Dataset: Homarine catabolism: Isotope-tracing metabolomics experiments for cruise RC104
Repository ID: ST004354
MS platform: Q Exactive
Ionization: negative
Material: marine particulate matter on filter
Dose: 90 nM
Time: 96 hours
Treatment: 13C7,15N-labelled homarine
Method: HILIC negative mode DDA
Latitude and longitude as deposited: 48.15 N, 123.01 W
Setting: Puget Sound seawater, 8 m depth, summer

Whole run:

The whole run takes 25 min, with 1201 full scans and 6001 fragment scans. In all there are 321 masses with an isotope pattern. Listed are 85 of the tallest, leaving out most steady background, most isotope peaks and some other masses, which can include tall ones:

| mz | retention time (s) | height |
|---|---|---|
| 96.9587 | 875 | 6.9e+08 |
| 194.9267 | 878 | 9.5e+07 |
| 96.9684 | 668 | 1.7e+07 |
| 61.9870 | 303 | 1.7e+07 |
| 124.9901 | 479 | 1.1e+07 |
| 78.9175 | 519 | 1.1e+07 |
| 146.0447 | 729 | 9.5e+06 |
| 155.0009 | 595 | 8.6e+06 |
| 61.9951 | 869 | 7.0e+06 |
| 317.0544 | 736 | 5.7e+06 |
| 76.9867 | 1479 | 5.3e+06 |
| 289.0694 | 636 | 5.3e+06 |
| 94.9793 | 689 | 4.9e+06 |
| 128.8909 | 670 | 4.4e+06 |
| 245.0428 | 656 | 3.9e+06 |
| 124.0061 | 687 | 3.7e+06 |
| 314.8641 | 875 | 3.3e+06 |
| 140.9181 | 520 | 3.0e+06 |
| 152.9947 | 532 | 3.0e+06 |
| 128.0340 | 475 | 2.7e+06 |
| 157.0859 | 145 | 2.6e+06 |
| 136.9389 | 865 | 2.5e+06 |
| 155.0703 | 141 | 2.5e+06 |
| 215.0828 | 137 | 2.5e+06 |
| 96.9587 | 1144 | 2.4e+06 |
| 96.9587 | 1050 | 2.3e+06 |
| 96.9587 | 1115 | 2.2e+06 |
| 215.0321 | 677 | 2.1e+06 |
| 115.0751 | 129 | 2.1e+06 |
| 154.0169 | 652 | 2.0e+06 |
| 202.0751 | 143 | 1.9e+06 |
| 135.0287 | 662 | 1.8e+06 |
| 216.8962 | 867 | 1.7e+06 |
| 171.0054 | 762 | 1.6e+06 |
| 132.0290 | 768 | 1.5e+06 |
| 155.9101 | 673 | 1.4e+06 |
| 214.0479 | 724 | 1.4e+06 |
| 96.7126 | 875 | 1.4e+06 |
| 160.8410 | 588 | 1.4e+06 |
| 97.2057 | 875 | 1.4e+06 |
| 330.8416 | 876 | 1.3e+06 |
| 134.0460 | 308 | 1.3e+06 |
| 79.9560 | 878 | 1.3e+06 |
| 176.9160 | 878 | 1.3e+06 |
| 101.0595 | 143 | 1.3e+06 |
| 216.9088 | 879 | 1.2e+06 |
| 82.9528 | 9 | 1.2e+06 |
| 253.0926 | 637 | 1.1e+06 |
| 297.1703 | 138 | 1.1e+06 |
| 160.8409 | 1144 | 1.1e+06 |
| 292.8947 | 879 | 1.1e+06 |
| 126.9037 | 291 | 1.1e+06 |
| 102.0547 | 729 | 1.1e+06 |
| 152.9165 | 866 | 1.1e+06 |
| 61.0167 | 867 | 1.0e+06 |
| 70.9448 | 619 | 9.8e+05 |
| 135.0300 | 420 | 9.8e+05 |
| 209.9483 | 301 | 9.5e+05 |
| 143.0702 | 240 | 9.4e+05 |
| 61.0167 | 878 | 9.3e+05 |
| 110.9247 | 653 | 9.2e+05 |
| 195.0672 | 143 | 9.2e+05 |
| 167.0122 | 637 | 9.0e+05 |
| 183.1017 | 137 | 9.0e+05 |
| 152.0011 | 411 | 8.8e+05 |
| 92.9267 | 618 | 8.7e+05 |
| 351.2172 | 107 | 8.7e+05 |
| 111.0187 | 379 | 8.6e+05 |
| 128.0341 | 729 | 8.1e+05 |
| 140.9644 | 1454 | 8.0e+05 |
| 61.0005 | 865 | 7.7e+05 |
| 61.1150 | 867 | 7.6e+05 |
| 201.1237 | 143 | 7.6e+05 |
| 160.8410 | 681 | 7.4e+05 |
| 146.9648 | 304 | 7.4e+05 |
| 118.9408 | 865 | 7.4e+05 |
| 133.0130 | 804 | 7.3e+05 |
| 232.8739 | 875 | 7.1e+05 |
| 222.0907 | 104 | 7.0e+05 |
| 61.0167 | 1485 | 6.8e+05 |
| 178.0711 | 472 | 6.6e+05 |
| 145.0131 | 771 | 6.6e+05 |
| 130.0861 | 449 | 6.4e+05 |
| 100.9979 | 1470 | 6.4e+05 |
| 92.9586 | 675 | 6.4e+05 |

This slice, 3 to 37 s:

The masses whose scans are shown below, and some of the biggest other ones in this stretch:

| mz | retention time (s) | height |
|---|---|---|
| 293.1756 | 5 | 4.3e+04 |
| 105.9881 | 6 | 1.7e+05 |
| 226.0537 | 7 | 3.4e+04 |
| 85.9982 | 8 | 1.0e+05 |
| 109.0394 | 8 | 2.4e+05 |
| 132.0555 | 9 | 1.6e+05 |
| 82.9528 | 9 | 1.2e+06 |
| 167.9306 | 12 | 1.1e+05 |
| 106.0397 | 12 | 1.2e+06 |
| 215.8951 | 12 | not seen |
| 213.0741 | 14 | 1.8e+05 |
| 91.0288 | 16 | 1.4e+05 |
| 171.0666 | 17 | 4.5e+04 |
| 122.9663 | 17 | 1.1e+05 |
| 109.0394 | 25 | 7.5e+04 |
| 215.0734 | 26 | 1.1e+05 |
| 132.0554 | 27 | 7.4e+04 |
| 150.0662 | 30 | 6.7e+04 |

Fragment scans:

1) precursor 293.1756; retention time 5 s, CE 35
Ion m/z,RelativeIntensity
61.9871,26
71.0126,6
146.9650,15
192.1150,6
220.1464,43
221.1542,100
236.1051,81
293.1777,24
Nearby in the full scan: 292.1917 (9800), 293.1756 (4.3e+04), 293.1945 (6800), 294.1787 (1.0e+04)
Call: The ion is C17H25O4-. This scan alone may not settle the call.

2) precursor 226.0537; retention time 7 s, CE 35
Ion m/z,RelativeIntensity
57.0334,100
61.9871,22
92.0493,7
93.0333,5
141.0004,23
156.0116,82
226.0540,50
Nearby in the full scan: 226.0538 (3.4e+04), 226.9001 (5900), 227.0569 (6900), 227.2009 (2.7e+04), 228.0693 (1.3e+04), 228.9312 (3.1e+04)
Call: The ion is C10H12NO3S-. Likely class: Benzene and substituted derivatives.
Peaks:
57.0334 = C3H5O-
92.0493 = C6H6N-
93.0333 = C6H5O-
141.0004 = C6H5O2S- (C4H7NO lost)
156.0116 = C6H6NO2S- (C4H6O lost)
226.0540 = C10H12NO3S- (precursor)

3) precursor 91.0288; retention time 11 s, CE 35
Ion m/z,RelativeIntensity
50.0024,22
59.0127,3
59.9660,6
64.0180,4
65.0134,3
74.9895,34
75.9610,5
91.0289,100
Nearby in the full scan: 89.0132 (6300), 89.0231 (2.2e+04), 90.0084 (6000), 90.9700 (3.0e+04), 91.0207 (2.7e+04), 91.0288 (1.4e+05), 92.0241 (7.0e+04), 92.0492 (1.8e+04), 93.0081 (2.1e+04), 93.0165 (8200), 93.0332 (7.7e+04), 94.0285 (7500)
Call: Mass differences fit HCN to 64.0180. By mass alone: 64.0180 C4H2N-. Formula: undetermined. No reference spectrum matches.

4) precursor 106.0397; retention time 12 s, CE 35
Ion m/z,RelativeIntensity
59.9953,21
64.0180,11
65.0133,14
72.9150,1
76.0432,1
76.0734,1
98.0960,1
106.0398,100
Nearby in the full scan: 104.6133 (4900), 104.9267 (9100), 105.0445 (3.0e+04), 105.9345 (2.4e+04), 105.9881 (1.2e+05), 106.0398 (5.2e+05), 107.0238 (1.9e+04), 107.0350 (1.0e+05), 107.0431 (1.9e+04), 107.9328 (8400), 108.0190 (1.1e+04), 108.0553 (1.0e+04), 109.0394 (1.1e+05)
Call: By mass alone: 64.0180 C4H2N-. Formula: undetermined. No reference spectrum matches.

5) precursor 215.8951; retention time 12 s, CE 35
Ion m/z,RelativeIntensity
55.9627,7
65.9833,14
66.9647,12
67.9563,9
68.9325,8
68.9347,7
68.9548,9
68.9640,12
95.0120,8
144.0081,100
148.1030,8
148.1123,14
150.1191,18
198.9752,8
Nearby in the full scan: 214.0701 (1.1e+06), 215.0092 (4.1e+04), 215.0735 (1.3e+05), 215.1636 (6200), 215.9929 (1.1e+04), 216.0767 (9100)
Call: Formula: undetermined. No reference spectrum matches.

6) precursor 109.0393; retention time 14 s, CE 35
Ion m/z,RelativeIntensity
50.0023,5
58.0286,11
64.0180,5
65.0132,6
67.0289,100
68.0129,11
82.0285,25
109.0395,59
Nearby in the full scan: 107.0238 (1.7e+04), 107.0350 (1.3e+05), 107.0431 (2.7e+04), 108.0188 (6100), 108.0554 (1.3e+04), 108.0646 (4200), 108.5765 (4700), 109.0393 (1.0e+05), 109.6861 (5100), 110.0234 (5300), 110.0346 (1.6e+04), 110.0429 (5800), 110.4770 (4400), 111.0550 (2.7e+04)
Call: Mass differences fit HCN to 82.0285, C2H2O to 67.0289. By mass alone: 82.0285 C4H4NO-, 68.0129 C3H2NO-, 67.0289 C3H3N2-, 64.0180 C4H2N-. Formula: undetermined. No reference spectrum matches.

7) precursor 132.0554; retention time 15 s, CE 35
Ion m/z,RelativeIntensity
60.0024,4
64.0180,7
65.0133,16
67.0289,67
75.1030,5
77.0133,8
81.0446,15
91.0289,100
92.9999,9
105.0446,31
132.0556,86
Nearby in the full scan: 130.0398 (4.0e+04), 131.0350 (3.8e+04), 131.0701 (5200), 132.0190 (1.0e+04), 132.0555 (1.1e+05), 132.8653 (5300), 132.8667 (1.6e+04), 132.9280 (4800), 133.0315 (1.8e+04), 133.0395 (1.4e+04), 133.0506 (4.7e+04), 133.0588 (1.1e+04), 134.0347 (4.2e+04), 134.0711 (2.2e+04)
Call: Mass differences fit HCN to 105.0446. By mass alone: 105.0446 C6H5N2-, 91.0289 C5H3N2-, 64.0180 C4H2N-. Formula: undetermined. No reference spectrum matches.

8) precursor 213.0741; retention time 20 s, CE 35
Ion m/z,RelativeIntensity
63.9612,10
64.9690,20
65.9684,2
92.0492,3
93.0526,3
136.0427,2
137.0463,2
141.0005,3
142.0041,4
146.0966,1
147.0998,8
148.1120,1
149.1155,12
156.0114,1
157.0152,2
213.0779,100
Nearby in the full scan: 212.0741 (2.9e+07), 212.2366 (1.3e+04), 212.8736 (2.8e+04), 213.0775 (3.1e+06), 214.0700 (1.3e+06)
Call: By mass alone: 92.0492 C6H6N-. Formula: undetermined. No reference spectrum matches. The spectrum may be mixed.

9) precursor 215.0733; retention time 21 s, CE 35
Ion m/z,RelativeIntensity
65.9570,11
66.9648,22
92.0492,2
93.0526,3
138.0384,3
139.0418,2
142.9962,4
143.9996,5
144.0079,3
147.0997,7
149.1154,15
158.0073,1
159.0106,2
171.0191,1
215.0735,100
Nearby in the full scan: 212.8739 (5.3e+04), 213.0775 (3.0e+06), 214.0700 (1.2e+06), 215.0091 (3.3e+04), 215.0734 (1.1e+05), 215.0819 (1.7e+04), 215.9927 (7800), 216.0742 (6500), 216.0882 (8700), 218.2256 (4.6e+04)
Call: Formula: undetermined. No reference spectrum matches.

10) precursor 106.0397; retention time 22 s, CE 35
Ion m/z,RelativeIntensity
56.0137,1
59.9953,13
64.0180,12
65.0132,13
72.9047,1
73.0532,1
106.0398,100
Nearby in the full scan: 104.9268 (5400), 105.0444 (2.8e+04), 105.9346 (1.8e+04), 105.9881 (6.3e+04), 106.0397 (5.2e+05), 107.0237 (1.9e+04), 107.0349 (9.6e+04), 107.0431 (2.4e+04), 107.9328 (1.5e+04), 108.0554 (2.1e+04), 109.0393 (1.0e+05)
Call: By mass alone: 64.0180 C4H2N-. Formula: undetermined. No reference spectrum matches.

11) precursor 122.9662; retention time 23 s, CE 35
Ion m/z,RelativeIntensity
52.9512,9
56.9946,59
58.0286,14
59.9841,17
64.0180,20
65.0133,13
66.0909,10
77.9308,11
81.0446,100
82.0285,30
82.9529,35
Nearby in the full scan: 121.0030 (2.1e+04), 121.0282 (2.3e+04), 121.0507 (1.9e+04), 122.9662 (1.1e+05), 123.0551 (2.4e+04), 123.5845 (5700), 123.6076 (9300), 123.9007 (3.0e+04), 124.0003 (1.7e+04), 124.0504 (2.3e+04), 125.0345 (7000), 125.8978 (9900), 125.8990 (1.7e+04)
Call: Formula: undetermined. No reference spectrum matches.

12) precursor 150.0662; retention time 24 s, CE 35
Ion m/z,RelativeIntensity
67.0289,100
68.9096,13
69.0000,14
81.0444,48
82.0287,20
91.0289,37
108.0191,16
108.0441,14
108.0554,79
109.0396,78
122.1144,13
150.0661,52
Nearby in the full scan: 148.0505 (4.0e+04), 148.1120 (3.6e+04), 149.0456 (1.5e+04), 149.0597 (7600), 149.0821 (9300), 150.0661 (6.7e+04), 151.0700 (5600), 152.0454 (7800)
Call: Mass differences fit C2H2O to 108.0554, C3H6 to 108.0191. Formula candidates: C7H8N3O-, score 0.83. Top candidate: [M-H]- of C7H9N3O. Assuming C7H8N3O-: fragments: 109.0396 C5H5N2O-, 108.0554 C5H6N3-, 108.0441 C6H6NO-, 108.0191 C4H2N3O-, 91.0289 C5H3N2-, 82.0287 C4H4NO-, 81.0444 C4H5N2-, 67.0289 C3H3N2-. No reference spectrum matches.

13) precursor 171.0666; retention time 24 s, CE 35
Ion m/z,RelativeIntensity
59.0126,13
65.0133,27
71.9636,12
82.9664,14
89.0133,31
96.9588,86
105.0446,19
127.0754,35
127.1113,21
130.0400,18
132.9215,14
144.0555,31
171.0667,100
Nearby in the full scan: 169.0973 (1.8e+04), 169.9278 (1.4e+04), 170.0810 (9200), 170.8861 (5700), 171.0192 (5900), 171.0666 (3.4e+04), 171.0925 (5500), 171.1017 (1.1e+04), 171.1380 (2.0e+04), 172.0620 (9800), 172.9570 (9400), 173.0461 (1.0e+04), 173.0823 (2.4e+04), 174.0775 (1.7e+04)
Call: The ion is C9H7N4-. May be an in-source fragment. The spectrum may be mixed.

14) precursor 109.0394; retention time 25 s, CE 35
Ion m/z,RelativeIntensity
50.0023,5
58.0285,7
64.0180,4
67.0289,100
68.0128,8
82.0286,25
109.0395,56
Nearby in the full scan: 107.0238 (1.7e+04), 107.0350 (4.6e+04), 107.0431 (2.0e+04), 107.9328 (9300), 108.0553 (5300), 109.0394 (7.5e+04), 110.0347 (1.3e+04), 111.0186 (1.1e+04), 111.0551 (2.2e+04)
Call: Mass differences fit HCN to 82.0286, C2H2O to 67.0289. By mass alone: 82.0286 C4H4NO-, 68.0128 C3H2NO-, 67.0289 C3H3N2-. Formula: undetermined. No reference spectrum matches.

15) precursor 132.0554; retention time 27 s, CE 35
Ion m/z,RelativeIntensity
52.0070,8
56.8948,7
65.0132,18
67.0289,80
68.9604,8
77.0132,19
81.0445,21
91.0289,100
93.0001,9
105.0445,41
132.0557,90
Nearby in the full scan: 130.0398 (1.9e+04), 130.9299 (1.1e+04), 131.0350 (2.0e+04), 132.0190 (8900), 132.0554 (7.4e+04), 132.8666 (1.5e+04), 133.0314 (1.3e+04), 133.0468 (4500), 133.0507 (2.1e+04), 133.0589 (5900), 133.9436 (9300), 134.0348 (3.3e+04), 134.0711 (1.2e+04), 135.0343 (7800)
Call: Mass differences fit HCN to 105.0445. By mass alone: 105.0445 C6H5N2-, 91.0289 C5H3N2-. Formula: undetermined. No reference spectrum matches.

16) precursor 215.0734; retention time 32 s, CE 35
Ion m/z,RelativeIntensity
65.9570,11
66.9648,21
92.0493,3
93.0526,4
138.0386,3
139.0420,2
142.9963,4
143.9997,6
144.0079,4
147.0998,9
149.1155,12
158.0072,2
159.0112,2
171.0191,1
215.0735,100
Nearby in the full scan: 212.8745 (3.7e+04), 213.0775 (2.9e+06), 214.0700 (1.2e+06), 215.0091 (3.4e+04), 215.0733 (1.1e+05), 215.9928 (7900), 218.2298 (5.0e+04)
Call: Formula: undetermined. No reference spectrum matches.

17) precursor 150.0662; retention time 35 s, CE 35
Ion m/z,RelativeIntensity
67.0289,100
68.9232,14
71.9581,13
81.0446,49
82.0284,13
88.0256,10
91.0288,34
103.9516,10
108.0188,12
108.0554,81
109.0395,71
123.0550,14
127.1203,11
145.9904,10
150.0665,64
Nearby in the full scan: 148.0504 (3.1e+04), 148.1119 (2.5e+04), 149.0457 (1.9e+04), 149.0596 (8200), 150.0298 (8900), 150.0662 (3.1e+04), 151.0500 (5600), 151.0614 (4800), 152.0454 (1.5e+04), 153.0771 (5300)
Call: Mass differences fit HCN to 123.0550, C2H2O to 108.0554, C3H6 to 108.0188. Formula candidates: C7H8N3O-, score 0.72. Top candidate: [M-H]- of C7H9N3O. Assuming C7H8N3O-: peaks explained: 123.0550 C6H7N2O-, 109.0395 C5H5N2O-, 108.0554 C5H6N3-, 108.0188 C4H2N3O-, 91.0288 C5H3N2-, 82.0284 C4H4NO-, 81.0446 C4H5N2-, 67.0289 C3H3N2-. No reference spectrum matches.

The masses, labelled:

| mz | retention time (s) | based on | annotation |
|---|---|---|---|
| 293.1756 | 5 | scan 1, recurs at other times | probably C17H25O4- (perhaps background, or a peak's tail) |
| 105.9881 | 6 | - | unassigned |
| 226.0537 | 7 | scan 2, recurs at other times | C10H12NO3S- (perhaps background, or a peak's tail) |
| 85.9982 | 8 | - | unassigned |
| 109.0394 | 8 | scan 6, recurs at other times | unassigned (perhaps background, or a peak's tail) |
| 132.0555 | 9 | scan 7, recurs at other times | unassigned (perhaps background, or a peak's tail) |
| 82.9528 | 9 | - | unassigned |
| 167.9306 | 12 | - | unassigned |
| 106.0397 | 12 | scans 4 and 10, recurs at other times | unassigned (perhaps background, or a peak's tail) |
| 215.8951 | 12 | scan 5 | unassigned |
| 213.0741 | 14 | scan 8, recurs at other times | unassigned (perhaps background, or a peak's tail) |
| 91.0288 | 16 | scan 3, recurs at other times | unassigned (perhaps background, or a peak's tail) |
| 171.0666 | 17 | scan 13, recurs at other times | probably C9H7N4- (the spectrum may be mixed) (perhaps background, or a peak's tail) |
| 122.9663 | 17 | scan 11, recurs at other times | unassigned (perhaps background, or a peak's tail) |
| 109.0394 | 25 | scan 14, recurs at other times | unassigned (perhaps background, or a peak's tail) |
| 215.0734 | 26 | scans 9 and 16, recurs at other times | unassigned (perhaps background, or a peak's tail) |
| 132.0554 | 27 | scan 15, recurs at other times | unassigned (perhaps background, or a peak's tail) |
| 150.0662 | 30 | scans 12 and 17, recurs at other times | unassigned (perhaps background, or a peak's tail) |